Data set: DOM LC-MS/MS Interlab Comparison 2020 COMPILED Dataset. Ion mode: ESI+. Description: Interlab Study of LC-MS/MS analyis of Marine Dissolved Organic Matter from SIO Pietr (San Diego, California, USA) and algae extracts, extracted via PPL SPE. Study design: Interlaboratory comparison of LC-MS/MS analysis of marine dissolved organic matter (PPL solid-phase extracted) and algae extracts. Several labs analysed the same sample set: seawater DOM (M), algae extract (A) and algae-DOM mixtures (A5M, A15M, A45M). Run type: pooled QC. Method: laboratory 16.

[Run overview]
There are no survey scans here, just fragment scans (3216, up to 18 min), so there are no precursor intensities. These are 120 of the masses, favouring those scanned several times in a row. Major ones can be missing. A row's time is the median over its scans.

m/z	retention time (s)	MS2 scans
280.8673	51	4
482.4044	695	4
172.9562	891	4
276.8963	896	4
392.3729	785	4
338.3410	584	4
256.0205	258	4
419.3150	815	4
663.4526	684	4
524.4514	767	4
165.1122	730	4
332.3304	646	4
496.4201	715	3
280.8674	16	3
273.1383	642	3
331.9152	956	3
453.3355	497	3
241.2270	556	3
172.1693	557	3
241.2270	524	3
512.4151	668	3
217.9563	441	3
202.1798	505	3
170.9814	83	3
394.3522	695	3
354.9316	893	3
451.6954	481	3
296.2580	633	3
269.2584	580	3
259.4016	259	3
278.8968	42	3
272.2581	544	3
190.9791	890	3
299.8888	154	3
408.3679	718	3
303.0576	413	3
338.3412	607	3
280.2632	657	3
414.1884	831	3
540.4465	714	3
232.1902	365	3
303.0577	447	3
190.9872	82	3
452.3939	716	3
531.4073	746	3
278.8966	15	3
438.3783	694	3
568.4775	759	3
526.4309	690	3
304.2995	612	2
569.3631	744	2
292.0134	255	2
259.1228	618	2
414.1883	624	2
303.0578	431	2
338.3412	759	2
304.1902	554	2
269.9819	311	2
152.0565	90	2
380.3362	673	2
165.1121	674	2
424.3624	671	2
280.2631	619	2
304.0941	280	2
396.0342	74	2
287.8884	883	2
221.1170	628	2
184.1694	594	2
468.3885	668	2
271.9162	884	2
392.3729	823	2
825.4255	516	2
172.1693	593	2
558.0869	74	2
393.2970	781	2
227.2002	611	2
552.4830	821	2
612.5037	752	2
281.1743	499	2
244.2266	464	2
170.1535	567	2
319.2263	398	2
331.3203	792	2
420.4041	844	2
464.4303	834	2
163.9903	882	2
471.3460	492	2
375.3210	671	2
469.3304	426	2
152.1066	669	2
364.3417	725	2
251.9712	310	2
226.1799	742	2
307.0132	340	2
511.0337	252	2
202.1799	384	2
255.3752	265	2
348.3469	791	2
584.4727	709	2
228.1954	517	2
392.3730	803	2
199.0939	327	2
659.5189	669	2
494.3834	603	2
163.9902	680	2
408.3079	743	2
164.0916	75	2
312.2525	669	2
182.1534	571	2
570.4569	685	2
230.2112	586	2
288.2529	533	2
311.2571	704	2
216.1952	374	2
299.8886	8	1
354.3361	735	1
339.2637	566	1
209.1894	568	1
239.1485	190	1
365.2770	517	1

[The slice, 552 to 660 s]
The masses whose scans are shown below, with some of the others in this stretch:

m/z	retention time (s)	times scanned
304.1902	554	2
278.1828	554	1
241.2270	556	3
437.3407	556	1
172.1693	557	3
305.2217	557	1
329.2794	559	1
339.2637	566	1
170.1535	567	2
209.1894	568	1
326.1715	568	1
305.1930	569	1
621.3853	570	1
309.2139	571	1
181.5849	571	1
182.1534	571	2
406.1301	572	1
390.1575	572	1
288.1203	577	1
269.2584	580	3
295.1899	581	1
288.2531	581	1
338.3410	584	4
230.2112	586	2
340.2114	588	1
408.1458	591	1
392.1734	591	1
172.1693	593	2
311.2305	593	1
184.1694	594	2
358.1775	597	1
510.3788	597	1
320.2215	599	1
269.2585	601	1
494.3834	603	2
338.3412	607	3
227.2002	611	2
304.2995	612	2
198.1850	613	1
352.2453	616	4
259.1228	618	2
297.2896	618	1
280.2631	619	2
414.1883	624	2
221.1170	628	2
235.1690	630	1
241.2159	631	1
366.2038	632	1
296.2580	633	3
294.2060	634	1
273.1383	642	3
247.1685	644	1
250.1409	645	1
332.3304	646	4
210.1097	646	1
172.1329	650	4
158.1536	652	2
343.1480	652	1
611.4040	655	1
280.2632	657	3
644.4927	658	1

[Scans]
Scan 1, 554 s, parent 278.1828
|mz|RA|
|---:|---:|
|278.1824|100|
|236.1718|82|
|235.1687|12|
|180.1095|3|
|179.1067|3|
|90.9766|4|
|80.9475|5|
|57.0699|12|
Neutral losses: C2H2O to 236.1718. Composition C17H25O3+; not identified further. What was isolated is the M+1 isotope of that ion.

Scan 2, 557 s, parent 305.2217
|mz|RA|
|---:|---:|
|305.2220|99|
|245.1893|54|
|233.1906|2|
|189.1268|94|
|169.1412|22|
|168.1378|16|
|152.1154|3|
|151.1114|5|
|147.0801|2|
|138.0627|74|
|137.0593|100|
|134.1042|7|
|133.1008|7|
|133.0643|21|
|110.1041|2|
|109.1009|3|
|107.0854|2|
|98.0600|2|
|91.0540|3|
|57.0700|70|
C18H29N2O2+; most likely C18H28N2O2 as [M+H]+. No structure assigned. This scan alone may not settle the call.

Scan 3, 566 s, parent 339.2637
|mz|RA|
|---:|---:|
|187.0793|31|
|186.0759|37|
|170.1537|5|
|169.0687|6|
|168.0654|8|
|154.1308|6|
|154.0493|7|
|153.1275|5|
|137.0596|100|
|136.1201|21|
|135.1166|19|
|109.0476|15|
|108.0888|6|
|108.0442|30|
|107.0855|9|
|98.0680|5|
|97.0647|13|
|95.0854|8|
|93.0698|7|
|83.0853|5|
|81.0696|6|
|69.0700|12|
[M+NH4]+ of C19H31NO3; a weak lead is Homodihydrocapsaicin I, COc1cc(CNC(=O)CCCCCCCC(C)C)ccc1O or something close to it.
Chance of each structure for C19H31NO3 [M+NH4]+:
Homodihydrocapsaicin I, COc1cc(CNC(=O)CCCCCCCC(C)C)ccc1O: 0.15
something else: 0.85

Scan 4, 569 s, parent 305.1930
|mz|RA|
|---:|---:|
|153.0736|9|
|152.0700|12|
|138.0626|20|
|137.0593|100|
No annotation.

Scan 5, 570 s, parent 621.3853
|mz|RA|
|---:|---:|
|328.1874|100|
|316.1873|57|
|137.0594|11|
Ranked ion formulas (unconfirmed): C32H53N4O8+ 0.09.

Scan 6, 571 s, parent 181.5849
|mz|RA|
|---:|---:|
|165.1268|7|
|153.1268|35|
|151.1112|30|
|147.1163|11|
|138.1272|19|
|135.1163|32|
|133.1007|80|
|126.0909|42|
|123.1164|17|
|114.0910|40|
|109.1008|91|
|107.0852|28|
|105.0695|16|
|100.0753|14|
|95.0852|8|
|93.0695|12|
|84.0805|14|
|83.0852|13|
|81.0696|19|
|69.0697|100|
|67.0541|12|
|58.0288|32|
No confident match or formula.

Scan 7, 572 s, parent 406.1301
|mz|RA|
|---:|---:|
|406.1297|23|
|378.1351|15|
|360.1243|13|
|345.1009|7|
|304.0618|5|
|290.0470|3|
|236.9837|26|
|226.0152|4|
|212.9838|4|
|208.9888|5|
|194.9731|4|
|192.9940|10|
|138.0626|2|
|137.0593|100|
Neutral losses: CO to 378.1351, CH2O2 to 360.1243.

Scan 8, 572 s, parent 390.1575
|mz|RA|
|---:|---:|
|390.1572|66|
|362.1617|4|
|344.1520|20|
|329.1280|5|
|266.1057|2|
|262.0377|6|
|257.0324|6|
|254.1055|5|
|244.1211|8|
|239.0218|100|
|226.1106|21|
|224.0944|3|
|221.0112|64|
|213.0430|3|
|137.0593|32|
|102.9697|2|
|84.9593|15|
Neutral losses: CH2O2 to 344.1520. Ranked ion formulas (unconfirmed): C20H25ClN3O3+ 0.46.

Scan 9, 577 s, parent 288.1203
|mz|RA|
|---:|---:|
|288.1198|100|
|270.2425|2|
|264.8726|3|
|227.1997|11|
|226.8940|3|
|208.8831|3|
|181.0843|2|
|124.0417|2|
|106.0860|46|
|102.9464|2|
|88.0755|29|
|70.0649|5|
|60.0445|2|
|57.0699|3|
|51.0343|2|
Ranked ion formulas (unconfirmed): C9H23NO7P+ 0.36.

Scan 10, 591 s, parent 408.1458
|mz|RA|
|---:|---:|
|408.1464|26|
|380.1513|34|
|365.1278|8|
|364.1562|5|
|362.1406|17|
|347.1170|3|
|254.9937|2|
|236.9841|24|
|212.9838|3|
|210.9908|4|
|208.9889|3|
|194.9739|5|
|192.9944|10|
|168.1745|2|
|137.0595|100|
Neutral losses: CO to 380.1513, CH2O2 to 362.1406.

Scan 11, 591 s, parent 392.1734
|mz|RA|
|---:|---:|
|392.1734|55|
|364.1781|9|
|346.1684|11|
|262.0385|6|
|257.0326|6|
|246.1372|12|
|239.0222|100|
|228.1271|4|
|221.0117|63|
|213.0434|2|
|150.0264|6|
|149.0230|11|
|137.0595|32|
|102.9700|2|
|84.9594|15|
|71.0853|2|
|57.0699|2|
Neutral losses: CH2O2 to 346.1684.

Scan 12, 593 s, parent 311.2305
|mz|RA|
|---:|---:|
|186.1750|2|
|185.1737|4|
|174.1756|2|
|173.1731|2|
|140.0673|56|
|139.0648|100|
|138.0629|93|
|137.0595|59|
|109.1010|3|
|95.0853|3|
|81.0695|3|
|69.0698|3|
Best ion formula, uncertain: C17H31N2O3+. Some main peaks are unassigned, so the spectrum may be mixed.

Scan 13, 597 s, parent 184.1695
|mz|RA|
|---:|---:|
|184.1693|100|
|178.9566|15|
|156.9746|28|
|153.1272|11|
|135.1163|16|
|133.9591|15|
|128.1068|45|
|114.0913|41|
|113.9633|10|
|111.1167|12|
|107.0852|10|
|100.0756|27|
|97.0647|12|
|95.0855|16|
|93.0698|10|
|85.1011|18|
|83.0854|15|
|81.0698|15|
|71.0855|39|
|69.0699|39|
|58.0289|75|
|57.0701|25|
Neutral losses: CH5N to 153.1272, C4H8 to 128.1068. Probably FA 10:1 amide of methylamine, C11H21NO, as [M+H]+.

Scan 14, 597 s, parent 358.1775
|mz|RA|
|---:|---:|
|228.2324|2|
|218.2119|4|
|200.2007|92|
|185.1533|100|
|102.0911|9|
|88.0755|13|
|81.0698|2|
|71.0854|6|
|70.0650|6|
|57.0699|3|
C19H29KNO3+; most likely C19H29NO3 as [M+K]+. No structure assigned. Likely class: Phenols. This ion alone may not settle the call.

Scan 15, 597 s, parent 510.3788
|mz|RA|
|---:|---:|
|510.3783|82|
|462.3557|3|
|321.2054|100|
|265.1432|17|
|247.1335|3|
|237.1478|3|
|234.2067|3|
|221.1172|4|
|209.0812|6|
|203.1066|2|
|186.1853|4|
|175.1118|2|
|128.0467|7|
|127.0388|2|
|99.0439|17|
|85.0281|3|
Ranked ion formulas (unconfirmed): C29H52NO6+ 0.79.

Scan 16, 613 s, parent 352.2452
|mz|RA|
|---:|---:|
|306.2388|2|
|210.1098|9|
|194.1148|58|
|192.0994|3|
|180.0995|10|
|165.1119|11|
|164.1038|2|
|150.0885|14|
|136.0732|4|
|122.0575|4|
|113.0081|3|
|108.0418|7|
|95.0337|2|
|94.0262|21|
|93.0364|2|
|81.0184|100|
C18H35NNaO4+; most likely C18H35NO4 as [M+Na]+. No structure assigned.
Chance of each structure for C18H35NO4 [M+Na]+:
CCCCCCCCC1OOC(CCCCCCCC(N)=O)O1 (in silico): 0.19
something else: 0.81

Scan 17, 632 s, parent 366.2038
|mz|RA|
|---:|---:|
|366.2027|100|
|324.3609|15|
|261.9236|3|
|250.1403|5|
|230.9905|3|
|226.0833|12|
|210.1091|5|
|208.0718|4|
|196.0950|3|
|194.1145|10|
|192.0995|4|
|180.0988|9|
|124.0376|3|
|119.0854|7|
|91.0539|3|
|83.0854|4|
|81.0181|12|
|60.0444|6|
Unknown.

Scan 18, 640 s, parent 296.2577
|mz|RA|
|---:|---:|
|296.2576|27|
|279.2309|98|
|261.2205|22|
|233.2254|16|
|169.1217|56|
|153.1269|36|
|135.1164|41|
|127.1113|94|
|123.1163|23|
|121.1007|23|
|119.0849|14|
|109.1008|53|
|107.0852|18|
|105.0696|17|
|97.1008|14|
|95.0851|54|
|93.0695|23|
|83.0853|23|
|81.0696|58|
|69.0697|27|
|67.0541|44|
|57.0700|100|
Composition C18H34NO2+; not identified further.

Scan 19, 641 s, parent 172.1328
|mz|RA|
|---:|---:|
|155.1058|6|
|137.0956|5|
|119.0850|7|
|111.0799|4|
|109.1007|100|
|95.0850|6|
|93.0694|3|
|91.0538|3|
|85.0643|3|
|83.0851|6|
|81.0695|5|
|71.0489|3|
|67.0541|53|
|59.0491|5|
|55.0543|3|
Composition C9H18NO2+; not identified further.

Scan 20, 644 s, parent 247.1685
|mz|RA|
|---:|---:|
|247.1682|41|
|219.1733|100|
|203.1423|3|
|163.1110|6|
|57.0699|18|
Composition C16H23O2+; not identified further.
Chance of each structure for C16H22O2 [M+H]+:
CC(C)(C)c1cc(C=O)c(C(C)(C)C)cc1C=O (in silico): 0.11
something else: 0.89

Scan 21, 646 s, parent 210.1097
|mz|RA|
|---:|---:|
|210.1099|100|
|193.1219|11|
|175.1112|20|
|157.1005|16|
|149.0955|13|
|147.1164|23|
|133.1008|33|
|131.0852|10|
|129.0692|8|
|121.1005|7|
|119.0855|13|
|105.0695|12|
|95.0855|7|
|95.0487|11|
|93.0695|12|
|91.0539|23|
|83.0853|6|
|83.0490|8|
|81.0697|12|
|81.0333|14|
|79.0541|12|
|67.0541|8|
C9H17NNaO3+; most likely C9H17NO3 as [M+Na]+. No structure assigned. This ion alone may not settle the call.

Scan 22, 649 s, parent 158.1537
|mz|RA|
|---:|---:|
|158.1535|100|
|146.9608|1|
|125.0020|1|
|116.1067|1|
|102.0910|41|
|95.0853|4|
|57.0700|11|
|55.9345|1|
C9H20NO+; most likely C9H19NO as [M+H]+. No structure assigned.

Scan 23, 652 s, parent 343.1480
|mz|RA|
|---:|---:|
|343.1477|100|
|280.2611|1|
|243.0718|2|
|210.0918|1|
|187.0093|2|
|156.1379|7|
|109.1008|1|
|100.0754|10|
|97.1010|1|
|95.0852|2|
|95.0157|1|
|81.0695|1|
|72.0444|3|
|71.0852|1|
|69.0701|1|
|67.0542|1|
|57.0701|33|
C14H28N2NaO2S2+; most likely C14H28N2O2S2 as [M+Na]+. No structure assigned.
Chance of each structure for C14H28N2O2S2 [M+Na]+:
CCCCN(CCCC)C(=O)SSC(=O)N(CC)CC (in silico): 0.20
something else: 0.80

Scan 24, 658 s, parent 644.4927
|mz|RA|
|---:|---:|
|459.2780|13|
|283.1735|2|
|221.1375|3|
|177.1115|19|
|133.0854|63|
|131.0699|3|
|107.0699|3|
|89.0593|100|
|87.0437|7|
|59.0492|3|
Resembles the [M+NH4]+ spectrum of Polidocanol (CCCCCCCCCCCCOCCOCCOCCOCCOCCOCCOCCOCCOCCO, m/z 600.4681); the precursor differs by +C2H4O. Formula C32H66O11, [M+NH4]+. The scaffold is a hypothesis.

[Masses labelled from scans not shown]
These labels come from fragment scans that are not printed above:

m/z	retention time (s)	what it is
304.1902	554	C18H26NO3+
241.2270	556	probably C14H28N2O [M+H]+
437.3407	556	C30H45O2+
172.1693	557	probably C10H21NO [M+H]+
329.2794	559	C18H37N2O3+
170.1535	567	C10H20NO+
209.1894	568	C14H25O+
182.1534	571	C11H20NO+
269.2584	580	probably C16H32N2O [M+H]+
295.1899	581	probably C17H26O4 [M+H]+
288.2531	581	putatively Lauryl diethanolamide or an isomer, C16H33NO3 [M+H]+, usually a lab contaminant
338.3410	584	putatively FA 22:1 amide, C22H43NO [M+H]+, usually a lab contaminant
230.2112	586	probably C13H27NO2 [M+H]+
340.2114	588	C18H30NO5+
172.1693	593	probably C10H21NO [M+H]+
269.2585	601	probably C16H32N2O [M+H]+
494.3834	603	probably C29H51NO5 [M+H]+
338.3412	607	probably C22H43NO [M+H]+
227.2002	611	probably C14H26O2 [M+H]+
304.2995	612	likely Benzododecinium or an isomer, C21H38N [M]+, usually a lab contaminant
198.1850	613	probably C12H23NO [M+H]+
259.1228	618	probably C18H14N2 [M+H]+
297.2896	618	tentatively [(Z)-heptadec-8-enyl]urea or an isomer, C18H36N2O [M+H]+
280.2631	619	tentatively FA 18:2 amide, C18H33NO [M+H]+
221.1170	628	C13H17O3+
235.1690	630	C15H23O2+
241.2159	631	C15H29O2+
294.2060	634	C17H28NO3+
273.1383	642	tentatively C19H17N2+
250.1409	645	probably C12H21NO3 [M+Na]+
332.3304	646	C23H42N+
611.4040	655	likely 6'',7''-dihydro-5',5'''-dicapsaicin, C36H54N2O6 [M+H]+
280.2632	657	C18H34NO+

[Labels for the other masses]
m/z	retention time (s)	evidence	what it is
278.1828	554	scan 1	perhaps an isotope peak of C17H25O3+
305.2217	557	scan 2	probably C18H28N2O2 [M+H]+
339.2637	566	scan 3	tentatively Homodihydrocapsaicin I or an isomer, C19H31NO3 [M+NH4]+
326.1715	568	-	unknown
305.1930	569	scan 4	unknown
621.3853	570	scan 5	unknown
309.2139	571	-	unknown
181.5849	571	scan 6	unknown
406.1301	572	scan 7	unknown
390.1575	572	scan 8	unknown
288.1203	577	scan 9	unknown
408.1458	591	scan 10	unknown
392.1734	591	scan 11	unknown
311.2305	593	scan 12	tentatively C17H31N2O3+ (the spectrum may be mixed)
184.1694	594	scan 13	likely FA 10:1 amide of methylamine, C11H21NO [M+H]+
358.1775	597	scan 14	probably C19H29NO3 [M+K]+
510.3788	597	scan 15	unknown
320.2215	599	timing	probably [M+H]+ of the molecule that gives 358.1775 (C19H29NO3)
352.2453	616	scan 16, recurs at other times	probably C18H35NO4 [M+Na]+ (perhaps background, or a peak's tail)
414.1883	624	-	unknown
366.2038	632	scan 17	unknown
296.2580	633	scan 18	C18H34NO2+
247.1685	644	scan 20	C16H23O2+
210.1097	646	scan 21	probably C9H17NO3 [M+Na]+
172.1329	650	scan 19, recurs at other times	C9H18NO2+ (perhaps background, or a peak's tail)
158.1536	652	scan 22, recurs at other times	probably C9H19NO [M+H]+ (perhaps background, or a peak's tail)
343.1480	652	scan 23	probably C14H28N2O2S2 [M+Na]+
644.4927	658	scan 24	probably C32H66O11 [M+NH4]+, in a PEG-type series, so probably a contaminant

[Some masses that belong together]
- At 597 s, 2 masses probably come from one molecule, C19H29NO3: 358.1775 [M+K]+ and 320.2215 [M+H]+.